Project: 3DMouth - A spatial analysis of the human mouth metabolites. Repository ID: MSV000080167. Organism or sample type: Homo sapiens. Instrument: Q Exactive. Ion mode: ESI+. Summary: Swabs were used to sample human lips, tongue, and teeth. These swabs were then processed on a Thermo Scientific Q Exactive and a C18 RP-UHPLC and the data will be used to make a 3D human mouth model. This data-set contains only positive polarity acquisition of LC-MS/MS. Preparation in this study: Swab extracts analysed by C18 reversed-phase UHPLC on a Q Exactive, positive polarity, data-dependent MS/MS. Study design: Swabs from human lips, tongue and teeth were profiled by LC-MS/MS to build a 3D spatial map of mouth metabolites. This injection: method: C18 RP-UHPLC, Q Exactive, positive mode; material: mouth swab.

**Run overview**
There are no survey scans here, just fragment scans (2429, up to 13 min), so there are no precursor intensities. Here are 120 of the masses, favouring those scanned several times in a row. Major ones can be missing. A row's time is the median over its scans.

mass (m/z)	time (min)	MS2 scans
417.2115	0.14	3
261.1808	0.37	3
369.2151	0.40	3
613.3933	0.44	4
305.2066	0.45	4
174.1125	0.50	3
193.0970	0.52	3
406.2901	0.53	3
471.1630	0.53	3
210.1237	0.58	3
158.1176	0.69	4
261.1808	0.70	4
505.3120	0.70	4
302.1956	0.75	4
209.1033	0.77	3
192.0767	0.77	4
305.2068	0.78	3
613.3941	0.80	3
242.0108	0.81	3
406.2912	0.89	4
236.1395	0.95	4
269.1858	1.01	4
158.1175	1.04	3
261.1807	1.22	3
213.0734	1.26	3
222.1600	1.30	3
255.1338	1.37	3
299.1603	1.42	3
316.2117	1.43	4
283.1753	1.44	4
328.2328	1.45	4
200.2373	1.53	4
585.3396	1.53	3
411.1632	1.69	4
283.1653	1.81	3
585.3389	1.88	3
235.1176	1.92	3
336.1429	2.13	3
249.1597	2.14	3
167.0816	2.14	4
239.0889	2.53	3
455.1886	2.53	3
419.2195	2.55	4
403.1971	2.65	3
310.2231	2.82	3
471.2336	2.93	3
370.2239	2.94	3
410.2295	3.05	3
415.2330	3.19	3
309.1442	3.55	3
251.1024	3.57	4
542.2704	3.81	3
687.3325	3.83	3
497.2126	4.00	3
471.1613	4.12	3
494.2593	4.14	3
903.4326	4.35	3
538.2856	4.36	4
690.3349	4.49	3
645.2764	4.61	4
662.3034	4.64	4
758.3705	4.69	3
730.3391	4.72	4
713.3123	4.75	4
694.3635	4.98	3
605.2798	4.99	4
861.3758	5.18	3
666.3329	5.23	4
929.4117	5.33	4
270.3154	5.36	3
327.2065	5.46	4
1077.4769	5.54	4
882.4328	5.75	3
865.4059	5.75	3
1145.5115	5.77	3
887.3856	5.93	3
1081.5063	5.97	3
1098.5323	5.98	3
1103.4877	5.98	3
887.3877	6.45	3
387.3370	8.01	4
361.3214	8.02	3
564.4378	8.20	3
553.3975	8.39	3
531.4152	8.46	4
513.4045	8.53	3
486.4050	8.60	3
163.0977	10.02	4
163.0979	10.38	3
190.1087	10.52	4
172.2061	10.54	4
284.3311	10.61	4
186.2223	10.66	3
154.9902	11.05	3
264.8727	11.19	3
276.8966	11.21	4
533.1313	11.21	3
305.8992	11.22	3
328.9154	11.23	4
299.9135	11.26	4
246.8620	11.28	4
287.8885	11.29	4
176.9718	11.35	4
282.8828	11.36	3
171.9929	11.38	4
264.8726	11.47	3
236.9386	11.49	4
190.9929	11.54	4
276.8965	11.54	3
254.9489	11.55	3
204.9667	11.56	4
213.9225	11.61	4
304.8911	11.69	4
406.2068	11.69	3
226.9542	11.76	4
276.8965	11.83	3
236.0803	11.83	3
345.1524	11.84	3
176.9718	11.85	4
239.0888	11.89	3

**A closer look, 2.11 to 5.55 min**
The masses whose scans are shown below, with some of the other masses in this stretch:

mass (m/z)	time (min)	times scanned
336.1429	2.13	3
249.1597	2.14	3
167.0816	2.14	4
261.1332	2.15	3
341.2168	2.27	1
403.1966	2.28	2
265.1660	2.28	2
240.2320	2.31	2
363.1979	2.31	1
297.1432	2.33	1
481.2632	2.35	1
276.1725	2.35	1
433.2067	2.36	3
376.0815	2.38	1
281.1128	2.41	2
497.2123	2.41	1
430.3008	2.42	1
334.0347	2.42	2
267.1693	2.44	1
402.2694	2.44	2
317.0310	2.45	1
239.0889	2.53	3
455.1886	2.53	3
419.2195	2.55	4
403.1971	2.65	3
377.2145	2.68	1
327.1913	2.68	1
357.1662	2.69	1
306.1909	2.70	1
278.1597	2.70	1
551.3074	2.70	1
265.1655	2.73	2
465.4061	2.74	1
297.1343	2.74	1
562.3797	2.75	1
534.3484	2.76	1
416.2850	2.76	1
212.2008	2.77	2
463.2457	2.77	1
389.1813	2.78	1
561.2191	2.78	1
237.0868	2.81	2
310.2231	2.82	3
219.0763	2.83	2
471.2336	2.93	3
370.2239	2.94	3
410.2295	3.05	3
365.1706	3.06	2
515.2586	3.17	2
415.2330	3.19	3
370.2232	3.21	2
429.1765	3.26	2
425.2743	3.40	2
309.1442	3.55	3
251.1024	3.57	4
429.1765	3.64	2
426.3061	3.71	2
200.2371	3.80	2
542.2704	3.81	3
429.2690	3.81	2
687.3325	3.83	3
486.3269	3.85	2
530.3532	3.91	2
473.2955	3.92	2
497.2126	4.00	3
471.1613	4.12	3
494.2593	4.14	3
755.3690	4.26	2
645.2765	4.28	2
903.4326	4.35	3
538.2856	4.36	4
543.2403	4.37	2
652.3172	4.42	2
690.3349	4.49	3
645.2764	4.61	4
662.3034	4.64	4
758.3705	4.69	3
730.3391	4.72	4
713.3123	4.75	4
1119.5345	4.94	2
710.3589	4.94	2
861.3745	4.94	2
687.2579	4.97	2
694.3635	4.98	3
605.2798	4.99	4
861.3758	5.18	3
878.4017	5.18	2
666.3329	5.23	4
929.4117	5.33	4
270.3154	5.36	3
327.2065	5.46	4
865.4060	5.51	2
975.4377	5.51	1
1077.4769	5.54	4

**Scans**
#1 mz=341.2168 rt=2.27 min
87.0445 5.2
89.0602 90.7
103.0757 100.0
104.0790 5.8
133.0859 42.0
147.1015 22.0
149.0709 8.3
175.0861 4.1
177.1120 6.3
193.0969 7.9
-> [M+H]+ of C15H32O8; a weak lead is COCCOCCOCCOCCOCCOCCOCCO or something close to it. (p = 0.52).
Assigned peaks: 177.1120: C8H17O4+; 147.1015: C7H15O3+; 133.0859: C6H13O3+; 103.0757: C5H11O2+; 89.0602: C4H9O2+; 87.0445: C4H7O2+
Possible structures for C15H32O8 [M+H]+ (probability): COCCOCCOCCOCCOCCOCCOCCO, p=40%; something else, p=60%

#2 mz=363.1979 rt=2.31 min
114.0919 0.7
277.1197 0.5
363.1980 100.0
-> Comes out with scan 1, and the two masses fit one molecule, C15H32O8, as [M+H]+ there and [M+Na]+ here. So this ion is probably C15H32NaO8+.

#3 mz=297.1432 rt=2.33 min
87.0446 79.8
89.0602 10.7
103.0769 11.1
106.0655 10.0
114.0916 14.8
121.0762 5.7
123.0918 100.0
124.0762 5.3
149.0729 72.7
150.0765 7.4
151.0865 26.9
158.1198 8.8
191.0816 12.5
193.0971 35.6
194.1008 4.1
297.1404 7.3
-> The ion at 149.0729 would be the monomer if this is a proton-bound dimer. Losses from the precursor: C6H10O4 to 151.0865. Low-mass fragments fit 123.0918 C7H11N2+, 121.0762 C7H9N2+, 106.0655 C7H8N+, 89.0602 C4H9O2+, 87.0446 C4H7O2+.

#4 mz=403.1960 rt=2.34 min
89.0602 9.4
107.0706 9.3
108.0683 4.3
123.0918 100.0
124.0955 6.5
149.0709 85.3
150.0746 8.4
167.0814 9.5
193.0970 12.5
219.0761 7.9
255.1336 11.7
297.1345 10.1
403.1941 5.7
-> Low-mass fragments fit 123.0918 C7H11N2+, 107.0706 C4H11O3+, 89.0602 C4H9O2+.

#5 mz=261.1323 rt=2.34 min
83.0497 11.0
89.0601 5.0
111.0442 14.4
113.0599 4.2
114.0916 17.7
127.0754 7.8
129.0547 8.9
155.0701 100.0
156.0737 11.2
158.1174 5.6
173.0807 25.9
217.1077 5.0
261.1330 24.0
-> Reads as magnesium adduct ion (MgC12H19N3O2+). (p = 0.65)

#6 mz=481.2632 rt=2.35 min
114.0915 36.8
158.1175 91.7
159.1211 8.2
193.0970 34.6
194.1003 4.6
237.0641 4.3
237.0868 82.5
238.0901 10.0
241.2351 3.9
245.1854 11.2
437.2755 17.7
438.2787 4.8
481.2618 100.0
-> Ion formula C20H42NaO11+; adduct and structure open. This ion alone may not settle the call.

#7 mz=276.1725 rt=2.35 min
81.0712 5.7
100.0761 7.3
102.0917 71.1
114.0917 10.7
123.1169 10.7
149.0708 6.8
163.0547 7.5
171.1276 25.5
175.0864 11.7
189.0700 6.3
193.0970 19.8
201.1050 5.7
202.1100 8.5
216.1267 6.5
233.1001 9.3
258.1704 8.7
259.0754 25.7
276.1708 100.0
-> Low-mass fragments fit 123.1169 C9H15+, 81.0712 C6H9+.

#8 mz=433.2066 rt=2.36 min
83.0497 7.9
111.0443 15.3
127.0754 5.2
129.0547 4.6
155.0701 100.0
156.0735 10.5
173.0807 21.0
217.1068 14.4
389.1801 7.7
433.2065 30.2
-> Tentatively 1,4,7,14,17,20-hexaoxacyclohexacosane-8,13,21,26-tetrone, O=C1CCCCC(=O)OCCOCCOC(=O)CCCCC(=O)OCCOCCO1 (C20H32O10, [M+H]+). (p = 0.67).
Assigned peaks: 433.2065: C20H33O10+ (precursor); 389.1801: C18H29O9+ (C2H4O lost); 217.1068: C10H17O5+; 129.0547: C6H9O3+; 127.0754: C7H11O2+; 111.0443: C6H7O2+; 83.0497: C5H7O+
Possible structures for C20H32O10 [M+H]+ (probability): 1,4,7,14,17,20-hexaoxacyclohexacosane-8,13,21,26-tetrone, O=C1CCCCC(=O)OCCOCCOC(=O)CCCCC(=O)OCCOCCO1, p=67%; something else, p=33%

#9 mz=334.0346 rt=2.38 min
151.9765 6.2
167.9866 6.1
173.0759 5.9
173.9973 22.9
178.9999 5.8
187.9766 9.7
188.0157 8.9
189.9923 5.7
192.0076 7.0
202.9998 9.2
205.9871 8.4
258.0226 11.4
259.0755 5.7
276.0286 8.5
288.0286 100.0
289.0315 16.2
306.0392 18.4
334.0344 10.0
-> Reads as iron adduct ion (FeC11H18O8+). (p = 0.80)

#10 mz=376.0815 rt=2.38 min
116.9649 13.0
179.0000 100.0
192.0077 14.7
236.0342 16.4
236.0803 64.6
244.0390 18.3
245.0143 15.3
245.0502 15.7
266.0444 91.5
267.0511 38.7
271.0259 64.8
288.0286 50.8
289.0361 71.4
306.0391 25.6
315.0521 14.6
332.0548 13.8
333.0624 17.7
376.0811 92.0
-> Losses from the precursor: C5H8O4 to 244.0390. Tentative formulas, best first: C13H18N3O8S+, score 0.41.

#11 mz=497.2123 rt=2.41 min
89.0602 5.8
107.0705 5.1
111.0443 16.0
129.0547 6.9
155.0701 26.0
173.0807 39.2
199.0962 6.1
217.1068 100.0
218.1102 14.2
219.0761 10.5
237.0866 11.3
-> Reads as magnesium adduct ion (MgC17H37N4O9S+). (p = 0.82)

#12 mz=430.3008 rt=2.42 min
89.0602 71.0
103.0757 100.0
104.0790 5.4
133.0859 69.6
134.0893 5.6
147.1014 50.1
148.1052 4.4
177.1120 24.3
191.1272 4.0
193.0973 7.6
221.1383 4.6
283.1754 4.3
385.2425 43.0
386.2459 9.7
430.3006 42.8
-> Losses from the precursor: C2H7N to 385.2425. Low-mass fragments fit 89.0602 C4H9O2+. Commonly read as 89.0602 (polyethylene glycol unit), though other structures fit.

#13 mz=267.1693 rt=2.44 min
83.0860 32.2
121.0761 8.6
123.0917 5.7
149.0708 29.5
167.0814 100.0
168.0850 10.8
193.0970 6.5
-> Tentative composition C14H23N2O3+. (p = 0.86).
Assigned peaks: 193.0970: C10H13N2O2+ (C4H10O lost); 167.0814: C8H11N2O2+; 149.0708: C8H9N2O+; 123.0917: C7H11N2+; 121.0761: C7H9N2+; 83.0860: C6H11+

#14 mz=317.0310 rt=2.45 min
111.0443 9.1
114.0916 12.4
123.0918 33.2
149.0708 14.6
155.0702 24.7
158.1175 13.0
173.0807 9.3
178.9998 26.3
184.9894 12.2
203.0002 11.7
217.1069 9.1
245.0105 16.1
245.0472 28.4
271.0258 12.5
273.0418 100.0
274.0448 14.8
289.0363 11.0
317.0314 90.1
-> Losses from the precursor: CO to 289.0363, CO2 to 273.0418, CH2O2 to 271.0258, C5H8O4 to 184.9894.

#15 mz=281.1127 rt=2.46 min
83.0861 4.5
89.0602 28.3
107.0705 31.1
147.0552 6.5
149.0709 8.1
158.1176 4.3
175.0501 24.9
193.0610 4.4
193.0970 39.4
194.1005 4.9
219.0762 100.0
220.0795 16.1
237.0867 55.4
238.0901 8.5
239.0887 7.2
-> Low-mass fragments fit 107.0705 C4H11O3+, 89.0602 C4H9O2+. Commonly read as 89.0602 (polyethylene glycol unit), though other structures fit. Tentative formulas, best first: C13H17N2O5+, score 0.44.

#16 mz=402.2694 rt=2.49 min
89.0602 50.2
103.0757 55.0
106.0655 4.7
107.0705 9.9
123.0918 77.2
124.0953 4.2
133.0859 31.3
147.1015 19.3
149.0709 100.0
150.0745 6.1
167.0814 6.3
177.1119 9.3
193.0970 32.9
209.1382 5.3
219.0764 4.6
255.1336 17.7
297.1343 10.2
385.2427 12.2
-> Likely formula C17H36O9 ([M+NH4]+, ion C17H40NO9+). Some main peaks are unassigned, so the spectrum may be mixed.

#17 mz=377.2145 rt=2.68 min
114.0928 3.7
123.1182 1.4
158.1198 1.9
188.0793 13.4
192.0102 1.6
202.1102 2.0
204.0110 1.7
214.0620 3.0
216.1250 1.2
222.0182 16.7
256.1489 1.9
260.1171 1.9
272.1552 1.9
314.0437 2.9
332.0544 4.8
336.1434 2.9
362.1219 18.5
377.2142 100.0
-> Ion formula C16H34NaO8+; adduct and structure open. This ion alone may not settle the call.

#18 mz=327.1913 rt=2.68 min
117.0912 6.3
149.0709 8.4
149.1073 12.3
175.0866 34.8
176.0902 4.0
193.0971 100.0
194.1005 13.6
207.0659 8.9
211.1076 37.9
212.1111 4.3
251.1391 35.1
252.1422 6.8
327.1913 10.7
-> Low-mass fragments fit 149.1073 C9H13N2+. Tentative formulas, best first: C16H27N2O5+, score 0.34.

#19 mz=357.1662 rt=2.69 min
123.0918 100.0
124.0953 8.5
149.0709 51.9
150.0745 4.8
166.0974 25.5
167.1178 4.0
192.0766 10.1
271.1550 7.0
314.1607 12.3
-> Tentative composition C17H21N6O3+. (p = 0.53).
Assigned peaks: 314.1607: C16H20N5O2+ (HNCO lost); 271.1550: C15H19N4O+ (C2H2N2O2 lost); 192.0766: C9H10N3O2+; 167.1178: C9H15N2O+; 166.0974: C8H12N3O+; 149.0709: C8H9N2O+; 123.0918: C7H11N2+

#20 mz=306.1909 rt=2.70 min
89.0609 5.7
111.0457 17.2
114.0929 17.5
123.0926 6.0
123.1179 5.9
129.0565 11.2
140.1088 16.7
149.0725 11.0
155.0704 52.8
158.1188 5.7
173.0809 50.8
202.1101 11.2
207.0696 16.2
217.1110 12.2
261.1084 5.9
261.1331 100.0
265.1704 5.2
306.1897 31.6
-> Losses from the precursor: C2H7N to 261.1331. Low-mass fragments fit 158.1188 C8H16NO2+, 123.1179 C9H15+, 123.0926 C7H11N2+, 89.0609 C4H9O2+. Tentative formulas, best first: C14H28NO6+, score 0.47.

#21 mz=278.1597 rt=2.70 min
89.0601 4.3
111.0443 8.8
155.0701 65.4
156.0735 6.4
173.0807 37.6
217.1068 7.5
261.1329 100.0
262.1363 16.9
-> Tentatively 1,4,7,10-tetraoxacyclohexadecane-11,16-dione, O=C1CCCCC(=O)OCCOCCOCCO1 (C12H20O6, [M+NH4]+). (p = 0.61).
Assigned peaks: 261.1329: C12H21O6+ (NH3 lost); 217.1068: C10H17O5+ (C2H7NO lost); 111.0443: C6H7O2+; 89.0601: C4H9O2+
Possible structures for C12H20O6 [M+NH4]+ (probability): 1,4,7,10-tetraoxacyclohexadecane-11,16-dione, O=C1CCCCC(=O)OCCOCCOCCO1, p=61%; something else, p=39%

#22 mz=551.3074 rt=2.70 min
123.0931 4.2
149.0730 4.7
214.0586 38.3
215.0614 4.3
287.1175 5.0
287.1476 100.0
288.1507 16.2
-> Likely formula C13H20N4O2 ([2M+Na]+, ion C26H40N8NaO4+). (p = 0.85). Likely class: Benzene and substituted derivatives. This ion alone may not settle the call.
Assigned peaks: 123.0931: C7H11N2+

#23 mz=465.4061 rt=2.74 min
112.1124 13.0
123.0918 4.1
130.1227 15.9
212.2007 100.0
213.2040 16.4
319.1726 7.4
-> Tentative formulas, best first: C28H53N2O3+, score 0.78. The first would be C28H52N2O3 as [M+H]+. Assuming C28H53N2O3+: fragments: 212.2007 C13H26NO+, 130.1227 C7H16NO+, 123.0918 C7H11N2+, 112.1124 C7H14N+.

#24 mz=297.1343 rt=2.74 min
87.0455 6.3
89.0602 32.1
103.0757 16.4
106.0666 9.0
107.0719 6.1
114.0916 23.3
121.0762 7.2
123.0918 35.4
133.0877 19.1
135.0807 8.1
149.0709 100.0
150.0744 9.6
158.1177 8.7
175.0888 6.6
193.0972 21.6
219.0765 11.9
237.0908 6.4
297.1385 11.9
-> Tentative composition C15H21O6+. This spectrum alone may not be enough to confirm it. Some main peaks are unassigned, so the spectrum may be mixed.

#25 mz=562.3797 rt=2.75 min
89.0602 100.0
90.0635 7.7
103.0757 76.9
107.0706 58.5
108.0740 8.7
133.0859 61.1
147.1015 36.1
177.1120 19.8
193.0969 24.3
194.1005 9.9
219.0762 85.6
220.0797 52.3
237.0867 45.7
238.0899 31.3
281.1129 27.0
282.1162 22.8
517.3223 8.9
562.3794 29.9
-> Tentative composition C25H56NO12+. (p = 0.70).
Assigned peaks: 562.3794: C25H56NO12+ (precursor); 517.3223: C23H49O12+ (C2H7N lost); 177.1120: C8H17O4+; 147.1015: C7H15O3+; 133.0859: C6H13O3+; 107.0706: C4H11O3+; 103.0757: C5H11O2+; 89.0602: C4H9O2+

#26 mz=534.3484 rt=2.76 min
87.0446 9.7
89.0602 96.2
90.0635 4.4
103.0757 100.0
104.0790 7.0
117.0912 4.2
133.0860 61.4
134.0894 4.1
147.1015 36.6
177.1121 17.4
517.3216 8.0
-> [M+NH4]+ of C23H48O12, probably COCCOCCOCCOCCOCCOCCOCCOCCOCCOCCOCCO. (p = 0.77).
Assigned peaks: 517.3216: C23H49O12+ (NH3 lost); 177.1121: C8H17O4+; 147.1015: C7H15O3+ from *CCOCCOCCOC; 133.0860: C6H13O3+; 117.0912: C6H13O2+; 103.0757: C5H11O2+ from *CCOCCOC; 89.0602: C4H9O2+; 87.0446: C4H7O2+
Possible structures for C23H48O12 [M+NH4]+ (probability): COCCOCCOCCOCCOCCOCCOCCOCCOCCOCCOCCO, p=77%; something else, p=23%

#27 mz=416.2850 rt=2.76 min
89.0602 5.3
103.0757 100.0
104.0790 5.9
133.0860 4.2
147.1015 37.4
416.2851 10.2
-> [M+NH4]+ of C18H38O9, probably COCCOCCOCCOCCOCCOCCOCCOCCOC. (p = 0.79).
Assigned peaks: 416.2851: C18H42NO9+ (precursor); 147.1015: C7H15O3+ from *CCOCCOCCOC; 133.0860: C6H13O3+ from *COCCOCCOC; 103.0757: C5H11O2+ from *CCOCCOC; 89.0602: C4H9O2+ from *COCCOC
Possible structures for C18H38O9 [M+NH4]+ (probability): COCCOCCOCCOCCOCCOCCOCCOCCOC, p=79%; something else, p=21%

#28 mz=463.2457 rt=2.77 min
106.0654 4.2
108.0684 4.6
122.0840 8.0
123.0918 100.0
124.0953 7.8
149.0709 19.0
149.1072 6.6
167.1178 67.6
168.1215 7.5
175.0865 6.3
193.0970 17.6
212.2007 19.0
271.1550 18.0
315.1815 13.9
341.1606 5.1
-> Likely formula C25H30N6O3 ([M+H]+, ion C25H31N6O3+). (p = 0.87).
Assigned peaks: 341.1606: C18H21N4O3+; 315.1815: C17H23N4O2+; 271.1550: C15H19N4O+; 193.0970: C10H13N2O2+; 175.0865: C10H11N2O+; 167.1178: C9H15N2O+; 149.1072: C9H13N2+; 149.0709: C8H9N2O+; 123.0918: C7H11N2+; 106.0654: C7H8N+

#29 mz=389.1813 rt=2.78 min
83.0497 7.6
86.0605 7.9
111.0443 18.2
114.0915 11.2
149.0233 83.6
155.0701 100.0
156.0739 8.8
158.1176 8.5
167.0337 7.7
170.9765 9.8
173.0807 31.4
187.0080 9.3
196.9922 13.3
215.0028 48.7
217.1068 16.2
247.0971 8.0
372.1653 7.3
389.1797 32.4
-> Tentatively 1,4,7,14,17-pentaoxacyclotricosane-8,13,18,23-tetrone, O=C1CCCCC(=O)OCCOC(=O)CCCCC(=O)OCCOCCO1 (C18H28O9, [M+H]+). (p = 0.61).
Assigned peaks: 389.1797: C18H29O9+ (precursor); 217.1068: C10H17O5+; 167.0337: C8H7O4+; 149.0233: C8H5O3+; 111.0443: C6H7O2+; 83.0497: C5H7O+
Possible structures for C18H28O9 [M+H]+ (probability): 1,4,7,14,17-pentaoxacyclotricosane-8,13,18,23-tetrone, O=C1CCCCC(=O)OCCOC(=O)CCCCC(=O)OCCOCCO1, p=61%; something else, p=39%

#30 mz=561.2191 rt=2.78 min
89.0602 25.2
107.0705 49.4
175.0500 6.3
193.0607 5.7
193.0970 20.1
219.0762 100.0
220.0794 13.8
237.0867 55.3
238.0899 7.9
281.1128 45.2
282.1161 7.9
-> Low-mass fragments fit 107.0705 C4H11O3+, 89.0602 C4H9O2+. Commonly read as 89.0602 (polyethylene glycol unit), though other structures fit.

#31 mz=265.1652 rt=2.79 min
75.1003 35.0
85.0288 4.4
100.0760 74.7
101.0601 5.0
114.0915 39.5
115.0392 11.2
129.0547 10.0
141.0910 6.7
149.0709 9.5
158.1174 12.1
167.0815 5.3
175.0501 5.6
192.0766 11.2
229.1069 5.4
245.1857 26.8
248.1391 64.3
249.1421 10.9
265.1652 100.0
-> Appears at about the same time as scan 22, and the two masses fit one molecule, C13H20N4O2, as [2M+Na]+ there and [M+H]+ here. The ion is then C13H21N4O2+.
Assigned peaks: 265.1652: C13H21N4O2+ (precursor); 248.1391: C13H18N3O2+ (NH3 lost); 192.0766: C9H10N3O2+ (C4H11N lost); 167.0815: C8H11N2O2+ (C5H10N2 lost); 158.1174: C8H16NO2+; 149.0709: C8H9N2O+; 141.0910: C8H13O2+; 114.0915: C6H12NO+; 101.0601: C5H9O2+; 100.0760: C5H10NO+; 85.0288: C4H5O2+

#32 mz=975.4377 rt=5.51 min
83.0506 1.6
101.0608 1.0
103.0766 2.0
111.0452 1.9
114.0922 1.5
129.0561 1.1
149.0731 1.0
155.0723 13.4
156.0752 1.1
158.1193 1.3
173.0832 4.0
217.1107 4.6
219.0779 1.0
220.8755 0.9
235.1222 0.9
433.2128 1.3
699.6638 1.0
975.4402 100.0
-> Tentative composition C44H72NaO22+. This ion alone may not settle the call.

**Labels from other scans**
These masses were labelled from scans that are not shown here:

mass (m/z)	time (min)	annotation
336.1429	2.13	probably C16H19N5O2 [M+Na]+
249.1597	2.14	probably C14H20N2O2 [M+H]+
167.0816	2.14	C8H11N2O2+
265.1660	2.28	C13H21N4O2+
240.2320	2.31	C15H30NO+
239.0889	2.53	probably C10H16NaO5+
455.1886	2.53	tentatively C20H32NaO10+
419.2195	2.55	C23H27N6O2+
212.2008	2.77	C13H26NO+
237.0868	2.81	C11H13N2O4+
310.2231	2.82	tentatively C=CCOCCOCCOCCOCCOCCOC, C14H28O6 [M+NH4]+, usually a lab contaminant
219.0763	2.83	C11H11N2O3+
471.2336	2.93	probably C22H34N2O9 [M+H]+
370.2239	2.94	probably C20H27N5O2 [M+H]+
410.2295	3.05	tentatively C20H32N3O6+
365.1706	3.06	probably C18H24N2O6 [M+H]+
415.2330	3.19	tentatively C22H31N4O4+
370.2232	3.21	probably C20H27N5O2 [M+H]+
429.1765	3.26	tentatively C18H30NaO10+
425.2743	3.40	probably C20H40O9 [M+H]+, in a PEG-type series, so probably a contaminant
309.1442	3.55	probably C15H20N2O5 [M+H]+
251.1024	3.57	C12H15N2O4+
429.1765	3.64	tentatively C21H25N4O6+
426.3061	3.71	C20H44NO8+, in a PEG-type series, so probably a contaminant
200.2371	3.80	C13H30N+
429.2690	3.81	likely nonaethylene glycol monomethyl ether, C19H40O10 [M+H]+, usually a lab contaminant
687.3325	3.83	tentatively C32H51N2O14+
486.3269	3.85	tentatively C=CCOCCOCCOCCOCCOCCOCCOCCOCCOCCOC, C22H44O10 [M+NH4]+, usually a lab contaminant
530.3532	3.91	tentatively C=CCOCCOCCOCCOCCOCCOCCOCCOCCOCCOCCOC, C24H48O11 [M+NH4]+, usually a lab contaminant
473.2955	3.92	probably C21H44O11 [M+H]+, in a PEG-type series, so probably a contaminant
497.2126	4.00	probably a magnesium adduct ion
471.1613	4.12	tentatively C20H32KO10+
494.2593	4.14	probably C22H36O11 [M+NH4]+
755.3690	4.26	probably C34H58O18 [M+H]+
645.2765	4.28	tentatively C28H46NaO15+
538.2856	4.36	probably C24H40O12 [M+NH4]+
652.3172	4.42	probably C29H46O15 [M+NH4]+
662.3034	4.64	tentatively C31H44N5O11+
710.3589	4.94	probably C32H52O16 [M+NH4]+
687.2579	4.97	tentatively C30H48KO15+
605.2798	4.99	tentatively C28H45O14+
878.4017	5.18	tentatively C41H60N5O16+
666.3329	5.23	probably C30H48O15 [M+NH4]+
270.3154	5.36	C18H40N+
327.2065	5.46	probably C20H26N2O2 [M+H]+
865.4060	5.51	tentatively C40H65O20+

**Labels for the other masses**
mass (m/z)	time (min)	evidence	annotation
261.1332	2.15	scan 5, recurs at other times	probably a magnesium adduct ion (perhaps background, or a peak's tail)
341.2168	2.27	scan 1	tentatively COCCOCCOCCOCCOCCOCCOCCO or an isomer, C15H32O8 [M+H]+, usually a lab contaminant
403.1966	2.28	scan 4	no label
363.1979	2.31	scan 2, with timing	probably [M+Na]+ of the molecule that gives 341.2168 (tentatively COCCOCCOCCOCCOCCOCCOCCO or an isomer), usually a lab contaminant
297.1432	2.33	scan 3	no label
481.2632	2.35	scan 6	probably C20H42NaO11+
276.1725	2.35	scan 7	no label
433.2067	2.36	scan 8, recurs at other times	tentatively 1,4,7,14,17,20-hexaoxacyclohexacosane-8,13,21,26-tetrone, C20H32O10 [M+H]+, usually a lab contaminant (perhaps background, or a peak's tail)
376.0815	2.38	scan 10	no label
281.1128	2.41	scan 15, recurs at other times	no label (perhaps background, or a peak's tail)
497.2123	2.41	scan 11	probably a magnesium adduct ion
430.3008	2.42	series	likely a PEG-type polymer or detergent, one of a series with steps of C2H4O
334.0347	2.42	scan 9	probably an iron adduct ion
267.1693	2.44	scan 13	tentatively C14H23N2O3+
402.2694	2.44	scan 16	probably C17H36O9 [M+NH4]+ (the spectrum may be mixed), in a PEG-type series, so probably a contaminant
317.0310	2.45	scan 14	no label
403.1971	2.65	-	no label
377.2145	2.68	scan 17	probably C16H34NaO8+
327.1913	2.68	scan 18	no label
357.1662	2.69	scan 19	tentatively C17H21N6O3+
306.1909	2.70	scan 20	no label
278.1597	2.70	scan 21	tentatively 1,4,7,10-tetraoxacyclohexadecane-11,16-dione, C12H20O6 [M+NH4]+, usually a lab contaminant
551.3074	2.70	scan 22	probably C13H20N4O2 [2M+Na]+
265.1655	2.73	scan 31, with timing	probably [M+H]+ of the molecule that gives 551.3074 (C13H20N4O2)
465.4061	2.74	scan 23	no label
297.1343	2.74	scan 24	tentatively C15H21O6+ (the spectrum may be mixed)
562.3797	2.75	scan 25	tentatively C25H56NO12+, in a PEG-type series, so probably a contaminant
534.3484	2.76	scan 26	likely COCCOCCOCCOCCOCCOCCOCCOCCOCCOCCOCCO, C23H48O12 [M+NH4]+, usually a lab contaminant
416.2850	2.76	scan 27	likely COCCOCCOCCOCCOCCOCCOCCOCCOC, C18H38O9 [M+NH4]+, usually a lab contaminant
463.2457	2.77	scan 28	probably C25H30N6O3 [M+H]+
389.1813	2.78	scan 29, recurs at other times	tentatively 1,4,7,14,17-pentaoxacyclotricosane-8,13,18,23-tetrone, C18H28O9 [M+H]+, usually a lab contaminant (perhaps background, or a peak's tail)
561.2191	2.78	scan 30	no label
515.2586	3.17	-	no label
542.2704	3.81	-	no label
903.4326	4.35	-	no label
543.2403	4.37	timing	probably [M+Na]+ of the molecule that gives 538.2856 (C24H40O12)
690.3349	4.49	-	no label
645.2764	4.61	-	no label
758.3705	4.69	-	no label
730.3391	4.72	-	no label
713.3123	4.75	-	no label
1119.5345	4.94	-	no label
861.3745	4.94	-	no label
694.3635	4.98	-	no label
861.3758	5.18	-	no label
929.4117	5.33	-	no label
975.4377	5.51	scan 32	tentatively C44H72NaO22+
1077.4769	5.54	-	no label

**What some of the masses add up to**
- At 2.27 min, 2 masses probably come from one molecule, tentatively COCCOCCOCCOCCOCCOCCOCCO or an isomer (C15H32O8), usually a lab contaminant: 341.2168 [M+H]+ and 363.1979 [M+Na]+.
- At 2.70 min, 2 masses probably come from one molecule, C13H20N4O2: 551.3074 [2M+Na]+ and 265.1655 [M+H]+.
- At 4.36 min, 2 masses probably come from one molecule, C24H40O12: 538.2856 [M+NH4]+ and 543.2403 [M+Na]+.